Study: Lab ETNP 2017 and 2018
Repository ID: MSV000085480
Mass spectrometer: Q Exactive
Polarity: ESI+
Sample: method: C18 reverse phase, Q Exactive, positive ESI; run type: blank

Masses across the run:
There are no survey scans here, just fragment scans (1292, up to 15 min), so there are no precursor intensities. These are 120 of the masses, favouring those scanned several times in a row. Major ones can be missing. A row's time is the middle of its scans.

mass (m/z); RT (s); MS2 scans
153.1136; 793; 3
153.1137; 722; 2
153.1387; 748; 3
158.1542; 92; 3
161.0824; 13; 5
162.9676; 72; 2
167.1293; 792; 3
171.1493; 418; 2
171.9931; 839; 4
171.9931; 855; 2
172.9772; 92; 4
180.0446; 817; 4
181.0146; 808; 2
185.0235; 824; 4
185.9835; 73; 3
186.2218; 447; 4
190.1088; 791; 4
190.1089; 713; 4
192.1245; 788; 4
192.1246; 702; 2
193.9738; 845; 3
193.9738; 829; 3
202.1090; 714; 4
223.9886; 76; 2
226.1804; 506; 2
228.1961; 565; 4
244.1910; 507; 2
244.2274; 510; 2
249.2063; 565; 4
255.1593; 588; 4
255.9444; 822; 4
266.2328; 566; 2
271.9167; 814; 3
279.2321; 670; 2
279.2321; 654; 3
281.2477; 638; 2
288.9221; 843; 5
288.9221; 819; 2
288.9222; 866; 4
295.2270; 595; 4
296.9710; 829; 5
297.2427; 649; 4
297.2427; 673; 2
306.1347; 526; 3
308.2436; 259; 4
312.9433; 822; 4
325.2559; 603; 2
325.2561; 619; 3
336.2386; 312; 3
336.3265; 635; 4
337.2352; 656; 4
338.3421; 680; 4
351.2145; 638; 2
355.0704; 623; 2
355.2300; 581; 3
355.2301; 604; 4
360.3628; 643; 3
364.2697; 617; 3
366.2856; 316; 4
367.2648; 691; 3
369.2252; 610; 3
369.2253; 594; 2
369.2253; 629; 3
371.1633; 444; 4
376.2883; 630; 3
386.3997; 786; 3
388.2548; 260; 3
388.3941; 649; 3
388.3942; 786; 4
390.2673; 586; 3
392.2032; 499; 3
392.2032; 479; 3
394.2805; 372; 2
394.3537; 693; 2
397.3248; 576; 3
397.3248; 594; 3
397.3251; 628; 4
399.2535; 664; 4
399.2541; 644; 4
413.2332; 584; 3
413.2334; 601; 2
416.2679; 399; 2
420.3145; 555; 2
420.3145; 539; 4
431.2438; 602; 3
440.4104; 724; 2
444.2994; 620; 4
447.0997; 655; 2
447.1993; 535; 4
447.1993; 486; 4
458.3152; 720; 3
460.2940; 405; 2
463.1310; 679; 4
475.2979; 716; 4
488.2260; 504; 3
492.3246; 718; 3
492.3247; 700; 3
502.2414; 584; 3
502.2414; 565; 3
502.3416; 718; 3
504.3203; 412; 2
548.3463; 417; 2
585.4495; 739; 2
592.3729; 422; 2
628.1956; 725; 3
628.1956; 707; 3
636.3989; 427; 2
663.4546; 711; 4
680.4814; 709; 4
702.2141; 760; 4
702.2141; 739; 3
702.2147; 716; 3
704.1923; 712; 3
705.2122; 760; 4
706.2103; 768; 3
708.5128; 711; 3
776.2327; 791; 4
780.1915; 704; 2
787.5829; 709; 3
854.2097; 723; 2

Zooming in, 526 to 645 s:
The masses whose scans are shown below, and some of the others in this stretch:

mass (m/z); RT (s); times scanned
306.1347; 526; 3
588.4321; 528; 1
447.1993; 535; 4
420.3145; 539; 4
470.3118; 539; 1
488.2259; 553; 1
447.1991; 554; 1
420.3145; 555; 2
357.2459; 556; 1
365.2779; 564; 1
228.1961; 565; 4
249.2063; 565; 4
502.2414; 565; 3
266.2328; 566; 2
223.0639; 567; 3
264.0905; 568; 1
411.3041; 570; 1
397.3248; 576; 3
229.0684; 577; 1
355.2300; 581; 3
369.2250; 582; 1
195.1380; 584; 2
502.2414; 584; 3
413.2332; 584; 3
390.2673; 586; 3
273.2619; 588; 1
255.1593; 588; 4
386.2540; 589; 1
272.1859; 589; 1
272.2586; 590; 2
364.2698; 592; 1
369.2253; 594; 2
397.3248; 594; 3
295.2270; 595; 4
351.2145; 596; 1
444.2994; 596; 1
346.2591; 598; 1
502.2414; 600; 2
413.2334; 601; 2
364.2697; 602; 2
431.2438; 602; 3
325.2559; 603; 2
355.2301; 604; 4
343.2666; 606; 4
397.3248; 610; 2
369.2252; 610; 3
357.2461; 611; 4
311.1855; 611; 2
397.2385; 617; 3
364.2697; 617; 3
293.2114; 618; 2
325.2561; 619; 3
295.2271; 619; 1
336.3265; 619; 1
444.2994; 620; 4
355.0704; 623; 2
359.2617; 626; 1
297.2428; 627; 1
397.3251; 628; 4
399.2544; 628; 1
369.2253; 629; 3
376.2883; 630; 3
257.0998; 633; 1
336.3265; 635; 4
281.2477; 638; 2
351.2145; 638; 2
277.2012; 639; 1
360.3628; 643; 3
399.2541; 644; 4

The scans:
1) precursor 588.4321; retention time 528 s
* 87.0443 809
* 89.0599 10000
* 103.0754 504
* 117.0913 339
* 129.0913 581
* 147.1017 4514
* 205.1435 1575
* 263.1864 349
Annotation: Ion C28H62NO11+, likely [M+NH4]+ of C28H58O11; structure open. Confidence 0.95.
Assigned peaks: 205.1435: C10H21O4+; 147.1017: C7H15O3+; 129.0913: C7H13O2+; 103.0754: C5H11O2+; 89.0599: C4H9O2+; 87.0443: C4H7O2+
Possible structures for C28H58O11 [M+NH4]+ (probability): CC(CO)OCC(C)OCC(C)OCC(C)OCC(C)OCC(C)OCC(C)OCC(C)OCCOCCO (in silico) (0.19); CC(O)COC(C)COC(C)COC(C)COC(C)COC(C)COC(C)COC(C)COCCOCCO (in silico) (0.03); none of these (0.78)

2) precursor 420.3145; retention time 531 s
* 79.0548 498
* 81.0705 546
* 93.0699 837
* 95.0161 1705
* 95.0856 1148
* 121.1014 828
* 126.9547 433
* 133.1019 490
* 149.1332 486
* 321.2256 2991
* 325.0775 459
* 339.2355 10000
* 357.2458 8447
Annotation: Tentative composition C22H46NO4S+. Confidence 0.65.
Assigned peaks: 357.2458: C20H37O3S+; 339.2355: C20H35O2S+; 321.2256: C20H33OS+; 149.1332: C11H17+; 133.1019: C10H13+; 121.1014: C9H13+; 95.0856: C7H11+; 95.0161: C2H7O2S+; 93.0699: C7H9+; 81.0705: C6H9+; 79.0548: C6H7+

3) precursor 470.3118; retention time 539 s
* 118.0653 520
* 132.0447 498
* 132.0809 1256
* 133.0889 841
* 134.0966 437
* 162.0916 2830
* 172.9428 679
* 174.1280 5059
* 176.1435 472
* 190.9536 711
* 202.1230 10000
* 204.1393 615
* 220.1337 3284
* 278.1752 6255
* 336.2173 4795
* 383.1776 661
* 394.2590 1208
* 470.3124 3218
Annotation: Candidate ion formulas, none certain: C25H44NO7+ 0.58. Assuming C25H44NO7+: assigned ions: 394.2590 C22H36NO5+, 336.2173 C19H30NO4+, 278.1752 C16H24NO3+, 220.1337 C13H18NO2+, 204.1393 C13H18NO+, 202.1230 C13H16NO+, 176.1435 C12H18N+, 174.1280 C12H16N+, 162.0916 C10H12NO+.

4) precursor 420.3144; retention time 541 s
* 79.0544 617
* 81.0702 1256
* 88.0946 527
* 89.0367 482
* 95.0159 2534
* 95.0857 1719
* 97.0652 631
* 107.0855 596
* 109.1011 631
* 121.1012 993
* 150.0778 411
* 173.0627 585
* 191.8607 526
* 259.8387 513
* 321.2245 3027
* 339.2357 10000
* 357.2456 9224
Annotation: Tentative composition C22H46NO4S+. Confidence 0.65.
Assigned peaks: 357.2456: C20H37O3S+; 339.2357: C20H35O2S+; 321.2245: C20H33OS+; 173.0627: C8H13O2S+; 121.1012: C9H13+; 109.1011: C8H13+; 107.0855: C8H11+; 97.0652: C6H9O+; 95.0857: C7H11+; 95.0159: C2H7O2S+; 81.0702: C6H9+; 79.0544: C6H7+

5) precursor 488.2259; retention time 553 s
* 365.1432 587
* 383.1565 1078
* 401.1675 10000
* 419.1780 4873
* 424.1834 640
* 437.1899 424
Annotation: Candidate ion formulas, none certain: C19H39NO11P+ 0.12.

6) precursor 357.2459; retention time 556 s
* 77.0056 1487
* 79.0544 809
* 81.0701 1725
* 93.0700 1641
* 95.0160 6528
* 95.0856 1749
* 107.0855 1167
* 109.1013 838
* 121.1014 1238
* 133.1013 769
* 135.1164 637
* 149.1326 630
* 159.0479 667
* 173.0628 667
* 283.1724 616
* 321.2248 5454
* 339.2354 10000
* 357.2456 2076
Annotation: Candidate ion formulas, none certain: C20H37O3S+ 0.75. Assuming C20H37O3S+: peaks explained: 339.2354 C20H35O2S+, 321.2248 C20H33OS+, 283.1724 C16H27O2S+, 173.0628 C8H13O2S+, 159.0479 C7H11O2S+, 149.1326 C11H17+, 135.1164 C10H15+, 133.1013 C10H13+, 121.1014 C9H13+, 109.1013 C8H13+, 107.0855 C8H11+, 95.0856 C7H11+, 95.0160 C2H7O2S+, 93.0700 C7H9+, 81.0701 C6H9+, 79.0544 C6H7+, 77.0056 C2H5OS+. Precursor loses H2O to 339.2354, 2 H2O to 321.2248.

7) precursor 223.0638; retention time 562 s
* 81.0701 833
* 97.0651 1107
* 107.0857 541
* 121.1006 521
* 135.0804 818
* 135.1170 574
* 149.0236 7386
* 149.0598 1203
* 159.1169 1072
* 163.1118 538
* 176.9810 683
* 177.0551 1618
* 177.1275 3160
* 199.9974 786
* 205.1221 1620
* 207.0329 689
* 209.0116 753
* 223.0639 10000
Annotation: Low-mass fragments fit 107.0857 C8H11+, 97.0651 C6H9O+, 81.0701 C6H9+.

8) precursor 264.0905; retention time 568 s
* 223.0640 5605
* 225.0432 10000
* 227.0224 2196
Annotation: Likely siloxane background ion. Confidence 0.95.

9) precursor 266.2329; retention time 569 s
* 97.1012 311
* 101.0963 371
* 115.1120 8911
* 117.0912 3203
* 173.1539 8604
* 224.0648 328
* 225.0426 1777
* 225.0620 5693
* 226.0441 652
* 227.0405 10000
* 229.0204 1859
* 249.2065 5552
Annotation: Ion C13H32NO4+, likely [M+NH4]+ of C13H28O4; structure open. Confidence 0.97. Class: Organooxygen compounds.
Assigned peaks: 249.2065: C13H29O4+ (NH3 lost); 173.1539: C10H21O2+; 117.0912: C6H13O2+; 115.1120: C7H15O+
Possible structures for C13H28O4 [M+NH4]+ (probability): Tri(propylene glycol) butyl ether, CCCCOCC(C)OCC(C)OCC(C)O (0.07); 3-[3-(3-butoxypropoxy)propoxy]propan-1-ol, CCCCOCCCOCCCOCCCO (0.05); none of these (0.88)

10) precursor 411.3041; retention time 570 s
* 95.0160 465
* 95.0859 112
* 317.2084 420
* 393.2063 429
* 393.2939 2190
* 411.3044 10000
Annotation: Candidate ion formulas, none certain: C23H43N2O2S+ 0.20. Precursor loses H2O to 393.2939. Low-mass fragments fit 95.0859 C7H11+.

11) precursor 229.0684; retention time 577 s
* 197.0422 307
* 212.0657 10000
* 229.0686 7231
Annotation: Ion C14H13OS+, likely [M+H]+ of C14H12OS; structure open. Confidence 0.78.
Assigned peaks: 229.0686: precursor; 212.0657: C14H12S+•
Possible structures for C14H12OS [M+H]+ (probability): 2,8-dimethyldibenzothiophene 5-oxide, Cc1ccc2c(c1)-c1cc(C)ccc1S2=O (0.17); 2-methyl-9H-thioxanthene 10-oxide, Cc1ccc2c(c1)Cc1ccccc1S2=O (0.05); 2-methylsulfinyl-9H-fluorene, CS(=O)c1ccc2c(c1)Cc1ccccc1-2 (0.03); 3,7-dimethyldibenzothiophene 5-oxide, Cc1ccc2c(c1)S(=O)c1cc(C)ccc1-2 (0.03); none of these (0.72)

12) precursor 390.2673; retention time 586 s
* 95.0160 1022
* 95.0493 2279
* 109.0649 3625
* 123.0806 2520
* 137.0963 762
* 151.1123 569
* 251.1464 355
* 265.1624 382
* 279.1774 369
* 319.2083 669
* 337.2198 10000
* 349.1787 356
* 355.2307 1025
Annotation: Candidate ion formulas, none certain: C20H40NO4S+ 0.84. If right, neutral C20H39NO4S, [M+H]+. Assuming C20H40NO4S+: assigned ions: 355.2307 C20H35O3S+, 337.2198 C20H33O2S+, 319.2083 C20H31OS+, 151.1123 C10H15O+, 137.0963 C9H13O+, 123.0806 C8H11O+, 109.0649 C7H9O+, 95.0493 C6H7O+, 95.0160 C2H7O2S+. Precursor loses H2O + NH3 to 355.2307.

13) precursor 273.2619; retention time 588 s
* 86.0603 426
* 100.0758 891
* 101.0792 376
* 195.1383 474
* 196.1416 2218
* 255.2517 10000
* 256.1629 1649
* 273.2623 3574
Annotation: Tentative composition C16H34NO2+. What was isolated is the M+1 isotope of that ion.

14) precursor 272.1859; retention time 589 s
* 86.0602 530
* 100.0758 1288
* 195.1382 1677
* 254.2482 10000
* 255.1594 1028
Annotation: Ion formula C14H26NO4+; adduct and structure open. Another ion of the same compound would help confirm this. Much of the strong signal is not assigned to this ion.

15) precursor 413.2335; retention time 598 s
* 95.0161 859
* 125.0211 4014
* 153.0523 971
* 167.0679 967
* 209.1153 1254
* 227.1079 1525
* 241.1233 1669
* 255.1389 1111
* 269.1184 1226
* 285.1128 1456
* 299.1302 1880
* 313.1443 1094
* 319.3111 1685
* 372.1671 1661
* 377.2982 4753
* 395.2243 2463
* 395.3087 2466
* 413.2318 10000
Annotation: Ion formula C25H33O5+; adduct and structure open. This scan alone may not settle the call.

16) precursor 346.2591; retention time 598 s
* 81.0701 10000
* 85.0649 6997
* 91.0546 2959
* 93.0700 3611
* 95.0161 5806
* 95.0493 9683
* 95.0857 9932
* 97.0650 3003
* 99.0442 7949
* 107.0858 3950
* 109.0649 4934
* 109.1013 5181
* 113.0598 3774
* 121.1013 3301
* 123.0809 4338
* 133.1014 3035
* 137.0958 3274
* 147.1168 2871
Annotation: Ion C18H36NO5+, likely [M+NH4]+ of C18H32O5; structure open. Confidence 0.86.
Assigned peaks: 147.1168: C11H15+; 137.0958: C9H13O+; 133.1014: C10H13+; 123.0809: C8H11O+; 121.1013: C9H13+; 113.0598: C6H9O2+; 109.1013: C8H13+; 109.0649: C7H9O+; 107.0858: C8H11+; 99.0442: C5H7O2+; 97.0650: C6H9O+; 95.0857: C7H11+; 95.0493: C6H7O+; 93.0700: C7H9+; 91.0546: C7H7+; 85.0649: C5H9O+; 81.0701: C6H9+

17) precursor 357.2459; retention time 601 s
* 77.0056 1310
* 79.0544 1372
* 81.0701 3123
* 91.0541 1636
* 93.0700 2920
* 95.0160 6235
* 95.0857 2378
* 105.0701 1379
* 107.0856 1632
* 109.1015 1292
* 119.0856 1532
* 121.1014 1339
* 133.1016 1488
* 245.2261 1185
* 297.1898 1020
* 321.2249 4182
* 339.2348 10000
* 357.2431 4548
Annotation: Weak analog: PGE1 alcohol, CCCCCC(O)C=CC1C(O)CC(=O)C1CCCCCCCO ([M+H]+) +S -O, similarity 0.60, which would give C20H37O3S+. Candidate ion formulas, none certain: C20H37O3S+ 0.74. Assuming C20H37O3S+: fragments: 339.2348 C20H35O2S+, 321.2249 C20H33OS+, 297.1898 C17H29O2S+, 245.2261 C18H29+, 133.1016 C10H13+, 121.1014 C9H13+, 119.0856 C9H11+, 109.1015 C8H13+, 107.0856 C8H11+, 105.0701 C8H9+, 95.0857 C7H11+, 95.0160 C2H7O2S+, 93.0700 C7H9+, 91.0541 C7H7+, 81.0701 C6H9+, 79.0544 C6H7+, 77.0056 C2H5OS+. Precursor loses H2O to 339.2348, 2 H2O to 321.2249.

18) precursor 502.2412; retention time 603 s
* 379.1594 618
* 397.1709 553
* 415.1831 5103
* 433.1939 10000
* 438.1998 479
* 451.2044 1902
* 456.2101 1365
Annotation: Tentative composition C22H41KNO9+. Another ion of the same compound would help confirm this. Much of the strong signal is not assigned to this ion.

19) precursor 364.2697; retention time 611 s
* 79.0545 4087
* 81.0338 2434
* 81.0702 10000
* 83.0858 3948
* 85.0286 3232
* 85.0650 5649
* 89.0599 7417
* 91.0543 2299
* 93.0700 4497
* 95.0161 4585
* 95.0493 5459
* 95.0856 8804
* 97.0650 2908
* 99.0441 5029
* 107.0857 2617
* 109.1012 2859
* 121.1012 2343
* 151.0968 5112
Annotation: Ion C18H38NO6+, likely [M+NH4]+ of C18H34O6; structure open. Confidence 0.96.
Assigned peaks: 151.0968: C6H15O4+; 121.1012: C9H13+; 109.1012: C8H13+; 107.0857: C8H11+; 99.0441: C5H7O2+; 97.0650: C6H9O+; 95.0856: C7H11+; 95.0493: C6H7O+; 93.0700: C7H9+; 91.0543: C7H7+; 89.0599: C4H9O2+; 85.0650: C5H9O+; 85.0286: C4H5O2+; 83.0858: C6H11+; 81.0702: C6H9+; 81.0338: C5H5O+; 79.0545: C6H7+

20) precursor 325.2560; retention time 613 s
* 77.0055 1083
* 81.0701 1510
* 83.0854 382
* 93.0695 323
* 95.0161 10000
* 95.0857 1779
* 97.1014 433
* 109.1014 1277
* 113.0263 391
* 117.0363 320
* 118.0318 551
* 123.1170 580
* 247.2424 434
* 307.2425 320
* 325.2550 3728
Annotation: Low-mass fragments fit 123.1170 C9H15+, 109.1014 C8H13+, 95.0857 C7H11+, 81.0701 C6H9+.

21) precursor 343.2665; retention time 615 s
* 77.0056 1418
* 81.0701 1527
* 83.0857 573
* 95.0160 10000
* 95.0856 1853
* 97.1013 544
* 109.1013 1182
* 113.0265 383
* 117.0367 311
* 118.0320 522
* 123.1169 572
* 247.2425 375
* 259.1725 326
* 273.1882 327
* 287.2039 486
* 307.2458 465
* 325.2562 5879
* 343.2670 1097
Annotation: Tentative composition C20H39O2S+. Confidence 0.76.
Assigned peaks: 343.2670: precursor; 325.2562: C20H37OS+ (H2O lost); 307.2458: C20H35S+ (2 H2O lost); 287.2039: C16H31O2S+ (C4H8 lost); 123.1169: C9H15+; 109.1013: C8H13+; 97.1013: C7H13+; 95.0856: C7H11+; 95.0160: C2H7O2S+; 83.0857: C6H11+; 81.0701: C6H9+; 77.0056: C2H5OS+

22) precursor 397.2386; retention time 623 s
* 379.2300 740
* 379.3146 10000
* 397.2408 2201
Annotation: Ion formula C25H33O4+; adduct and structure open. This scan alone may not settle the call. Much of the strong signal is not assigned to this ion.

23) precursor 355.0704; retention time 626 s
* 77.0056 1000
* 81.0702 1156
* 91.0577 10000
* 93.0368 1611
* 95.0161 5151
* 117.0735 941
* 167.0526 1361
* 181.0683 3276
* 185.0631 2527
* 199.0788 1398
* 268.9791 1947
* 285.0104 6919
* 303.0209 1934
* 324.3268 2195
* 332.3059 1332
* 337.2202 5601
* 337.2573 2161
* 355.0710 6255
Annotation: Likely siloxane background ion. This scan alone may not settle the call. Confidence 0.93.

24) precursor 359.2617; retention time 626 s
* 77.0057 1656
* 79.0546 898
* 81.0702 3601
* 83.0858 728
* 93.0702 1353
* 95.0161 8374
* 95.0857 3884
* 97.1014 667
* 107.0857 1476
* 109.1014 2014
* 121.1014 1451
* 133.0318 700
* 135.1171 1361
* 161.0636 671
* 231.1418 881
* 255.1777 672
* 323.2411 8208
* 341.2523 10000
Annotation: Candidate ion formulas, none certain: C20H39O3S+ 0.75. Assuming C20H39O3S+: assigned product ions: 341.2523 C20H37O2S+, 323.2411 C20H35OS+, 255.1777 C15H27OS+, 231.1418 C12H23O2S+, 161.0636 C7H13O2S+, 135.1171 C10H15+, 133.0318 C5H9O2S+, 121.1014 C9H13+, 109.1014 C8H13+, 107.0857 C8H11+, 97.1014 C7H13+, 95.0857 C7H11+, 95.0161 C2H7O2S+, 93.0702 C7H9+, 83.0858 C6H11+, 81.0702 C6H9+, 79.0546 C6H7+, 77.0057 C2H5OS+. Precursor loses H2O to 341.2523, 2 H2O to 323.2411.

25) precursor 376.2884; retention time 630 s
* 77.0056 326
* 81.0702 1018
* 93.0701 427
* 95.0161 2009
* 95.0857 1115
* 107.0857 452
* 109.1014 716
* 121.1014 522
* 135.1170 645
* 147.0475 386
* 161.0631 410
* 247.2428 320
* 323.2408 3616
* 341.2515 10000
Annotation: Candidate ion formulas, none certain: C20H42NO3S+ 0.72. If right, neutral C20H41NO3S, [M+H]+. Assuming C20H42NO3S+: assigned product ions: 341.2515 C20H37O2S+, 323.2408 C20H35OS+, 161.0631 C7H13O2S+, 135.1170 C10H15+, 121.1014 C9H13+, 109.1014 C8H13+, 107.0857 C8H11+, 95.0857 C7H11+, 95.0161 C2H7O2S+, 93.0701 C7H9+, 81.0702 C6H9+. Precursor loses H2O + NH3 to 341.2515.

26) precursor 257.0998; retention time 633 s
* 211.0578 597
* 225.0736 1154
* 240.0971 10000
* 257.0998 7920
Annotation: Ion C16H17OS+, likely [M+H]+ of C16H16OS; structure open. Confidence 0.90.
Assigned peaks: 257.0998: precursor; 240.0971: C16H16S+•; 225.0736: C15H13S+ (CH4O lost); 211.0578: C14H11S+ (C2H6O lost)
Possible structures for C16H16OS [M+H]+ (probability): 3-ethyl-8-methyl-6H-benzo[c]thiochromene 5-oxide, CCc1ccc2c(c1)S(=O)Cc1cc(C)ccc1-2 (0.04); 2,9,9-trimethylthioxanthene 10-oxide, Cc1ccc2c(c1)C(C)(C)c1ccccc1S2=O (0.03); CCc1ccc2c(c1)S(=O)c1cc(CC)ccc1-2 (in silico) (0.03); none of these (0.90)

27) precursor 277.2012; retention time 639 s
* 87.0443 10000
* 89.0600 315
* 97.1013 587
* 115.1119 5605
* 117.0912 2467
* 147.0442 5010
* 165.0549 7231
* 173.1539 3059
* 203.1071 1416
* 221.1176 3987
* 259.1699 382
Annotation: Ion C14H29O5+, likely [M+H]+ of C14H28O5; structure open. Confidence 0.89.
Assigned peaks: 173.1539: C10H21O2+ (C4H8O3 lost); 117.0912: C6H13O2+ (C8H16O3 lost); 115.1119: C7H15O+ (C7H14O4 lost); 97.1013: C7H13+ (C7H16O5 lost); 87.0443: C4H7O2+ (C10H22O3 lost)

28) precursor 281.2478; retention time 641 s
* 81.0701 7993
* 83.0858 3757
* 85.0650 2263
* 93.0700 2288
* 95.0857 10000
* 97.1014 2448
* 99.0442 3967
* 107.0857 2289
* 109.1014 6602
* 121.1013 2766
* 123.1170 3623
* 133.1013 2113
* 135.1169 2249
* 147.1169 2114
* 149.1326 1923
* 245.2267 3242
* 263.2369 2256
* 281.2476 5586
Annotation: Ion formula C18H33O2+; adduct and structure open. Confidence 1.00. Class: Fatty Acyls.
Assigned peaks: 281.2476: precursor; 263.2369: C18H31O+ (H2O lost); 245.2267: C18H29+ (2 H2O lost); 149.1326: C11H17+ (C7H16O2 lost); 147.1169: C11H15+; 135.1169: C10H15+ (C8H18O2 lost); 133.1013: C10H13+; 123.1170: C9H15+ (C9H18O2 lost); 121.1013: C9H13+ (C9H20O2 lost); 109.1014: C8H13+ (C10H20O2 lost); 107.0857: C8H11+ (C10H22O2 lost); 99.0442: C5H7O2+ (C13H26 lost); 97.1014: C7H13+ (C11H20O2 lost); 95.0857: C7H11+ (C11H22O2 lost); 93.0700: C7H9+ (C11H24O2 lost); 85.0650: C5H9O+ (C13H24O lost); 83.0858: C6H11+ (C12H22O2 lost); 81.0701: C6H9+

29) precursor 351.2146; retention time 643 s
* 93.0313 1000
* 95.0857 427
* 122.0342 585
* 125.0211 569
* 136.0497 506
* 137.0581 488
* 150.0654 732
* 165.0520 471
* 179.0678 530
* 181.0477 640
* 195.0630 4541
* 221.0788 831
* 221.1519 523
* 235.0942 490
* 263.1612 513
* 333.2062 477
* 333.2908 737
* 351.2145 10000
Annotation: Tentative composition C18H32NaO5+. Another ion of the same compound would help confirm this. Confidence 0.62.
Assigned peaks: 351.2145: precursor; 263.1612: C14H24NaO3+ (C4H8O2 lost); 235.0942: C11H16NaO4+ (C7H16O lost); 221.1519: C12H22NaO2+ (C6H10O3 lost); 221.0788: C10H14NaO4+ (C8H18O lost); 195.0630: C8H12NaO4+ (C10H20O lost); 181.0477: C7H10NaO4+ (C11H22O lost); 179.0678: C8H12NaO3+ (C10H20O2 lost); 165.0520: C7H10NaO3+ (C11H22O2 lost); 137.0581: C6H10NaO2+; 125.0211: C4H6NaO3+; 95.0857: C7H11+; 93.0313: C4H6NaO+

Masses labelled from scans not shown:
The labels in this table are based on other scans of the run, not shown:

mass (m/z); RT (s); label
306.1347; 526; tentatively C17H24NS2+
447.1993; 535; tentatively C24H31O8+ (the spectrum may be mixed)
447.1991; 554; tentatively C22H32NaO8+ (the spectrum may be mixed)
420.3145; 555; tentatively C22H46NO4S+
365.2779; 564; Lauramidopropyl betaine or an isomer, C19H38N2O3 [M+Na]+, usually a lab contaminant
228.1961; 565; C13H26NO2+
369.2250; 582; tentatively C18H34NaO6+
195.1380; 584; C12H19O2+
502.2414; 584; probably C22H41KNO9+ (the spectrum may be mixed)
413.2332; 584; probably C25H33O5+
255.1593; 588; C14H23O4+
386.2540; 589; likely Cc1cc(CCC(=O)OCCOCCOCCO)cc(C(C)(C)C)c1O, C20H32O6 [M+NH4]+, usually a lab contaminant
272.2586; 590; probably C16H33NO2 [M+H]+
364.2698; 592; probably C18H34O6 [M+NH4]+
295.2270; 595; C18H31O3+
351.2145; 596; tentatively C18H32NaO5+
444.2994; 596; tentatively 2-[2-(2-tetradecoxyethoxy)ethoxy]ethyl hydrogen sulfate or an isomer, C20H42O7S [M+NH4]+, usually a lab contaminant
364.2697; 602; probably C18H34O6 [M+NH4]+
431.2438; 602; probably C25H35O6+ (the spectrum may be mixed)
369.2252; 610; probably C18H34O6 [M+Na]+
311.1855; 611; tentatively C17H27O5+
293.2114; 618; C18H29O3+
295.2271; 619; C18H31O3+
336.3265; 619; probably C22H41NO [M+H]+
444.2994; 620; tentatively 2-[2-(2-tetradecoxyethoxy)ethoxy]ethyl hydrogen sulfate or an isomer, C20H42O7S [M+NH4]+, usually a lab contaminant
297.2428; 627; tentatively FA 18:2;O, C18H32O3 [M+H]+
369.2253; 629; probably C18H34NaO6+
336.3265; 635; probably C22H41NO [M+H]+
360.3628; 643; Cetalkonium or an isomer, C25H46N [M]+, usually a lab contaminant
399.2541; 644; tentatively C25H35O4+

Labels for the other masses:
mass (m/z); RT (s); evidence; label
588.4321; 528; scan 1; probably C28H58O11 [M+NH4]+
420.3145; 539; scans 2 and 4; tentatively C22H46NO4S+
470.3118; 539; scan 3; no label
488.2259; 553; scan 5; no label
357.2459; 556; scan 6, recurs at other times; no label (perhaps background, or a peak's tail)
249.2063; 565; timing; probably [M+H]+ of the molecule that gives 266.2328 (C13H28O4)
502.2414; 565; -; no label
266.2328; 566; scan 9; probably C13H28O4 [M+NH4]+
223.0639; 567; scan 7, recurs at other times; no label (perhaps background, or a peak's tail)
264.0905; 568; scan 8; probably a siloxane background ion
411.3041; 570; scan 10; no label
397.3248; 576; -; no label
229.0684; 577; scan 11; probably C14H12OS [M+H]+
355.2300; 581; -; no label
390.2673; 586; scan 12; no label
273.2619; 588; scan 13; perhaps an isotope peak of C16H34NO2+
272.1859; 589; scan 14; probably C14H26NO4+ (the spectrum may be mixed)
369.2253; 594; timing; probably [M+Na]+ of the molecule that gives 364.2698 (C18H34O6)
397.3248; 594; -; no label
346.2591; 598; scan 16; probably C18H32O5 [M+NH4]+
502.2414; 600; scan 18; tentatively C22H41KNO9+ (the spectrum may be mixed)
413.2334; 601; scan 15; probably C25H33O5+
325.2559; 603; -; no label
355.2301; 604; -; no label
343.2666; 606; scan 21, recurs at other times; tentatively C20H39O2S+ (perhaps background, or a peak's tail)
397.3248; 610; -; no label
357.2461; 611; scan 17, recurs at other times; no label (perhaps background, or a peak's tail)
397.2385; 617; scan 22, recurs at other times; probably C25H33O4+ (the spectrum may be mixed) (perhaps background, or a peak's tail)
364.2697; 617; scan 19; probably C18H34O6 [M+NH4]+
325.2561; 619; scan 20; no label
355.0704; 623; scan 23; probably a siloxane background ion
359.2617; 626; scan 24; no label
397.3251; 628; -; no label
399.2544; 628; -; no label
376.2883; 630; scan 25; no label
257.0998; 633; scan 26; probably C16H16OS [M+H]+
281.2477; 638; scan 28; C18H33O2+
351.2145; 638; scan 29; tentatively C18H32NaO5+
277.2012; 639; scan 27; probably C14H28O5 [M+H]+

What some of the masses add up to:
- At 566 s, 2 masses probably come from one molecule, C13H28O4: 266.2328 [M+NH4]+ and 249.2063 [M+H]+.
- At 592 s, 2 masses probably come from one molecule, C18H34O6: 364.2698 [M+NH4]+ and 369.2253 [M+Na]+.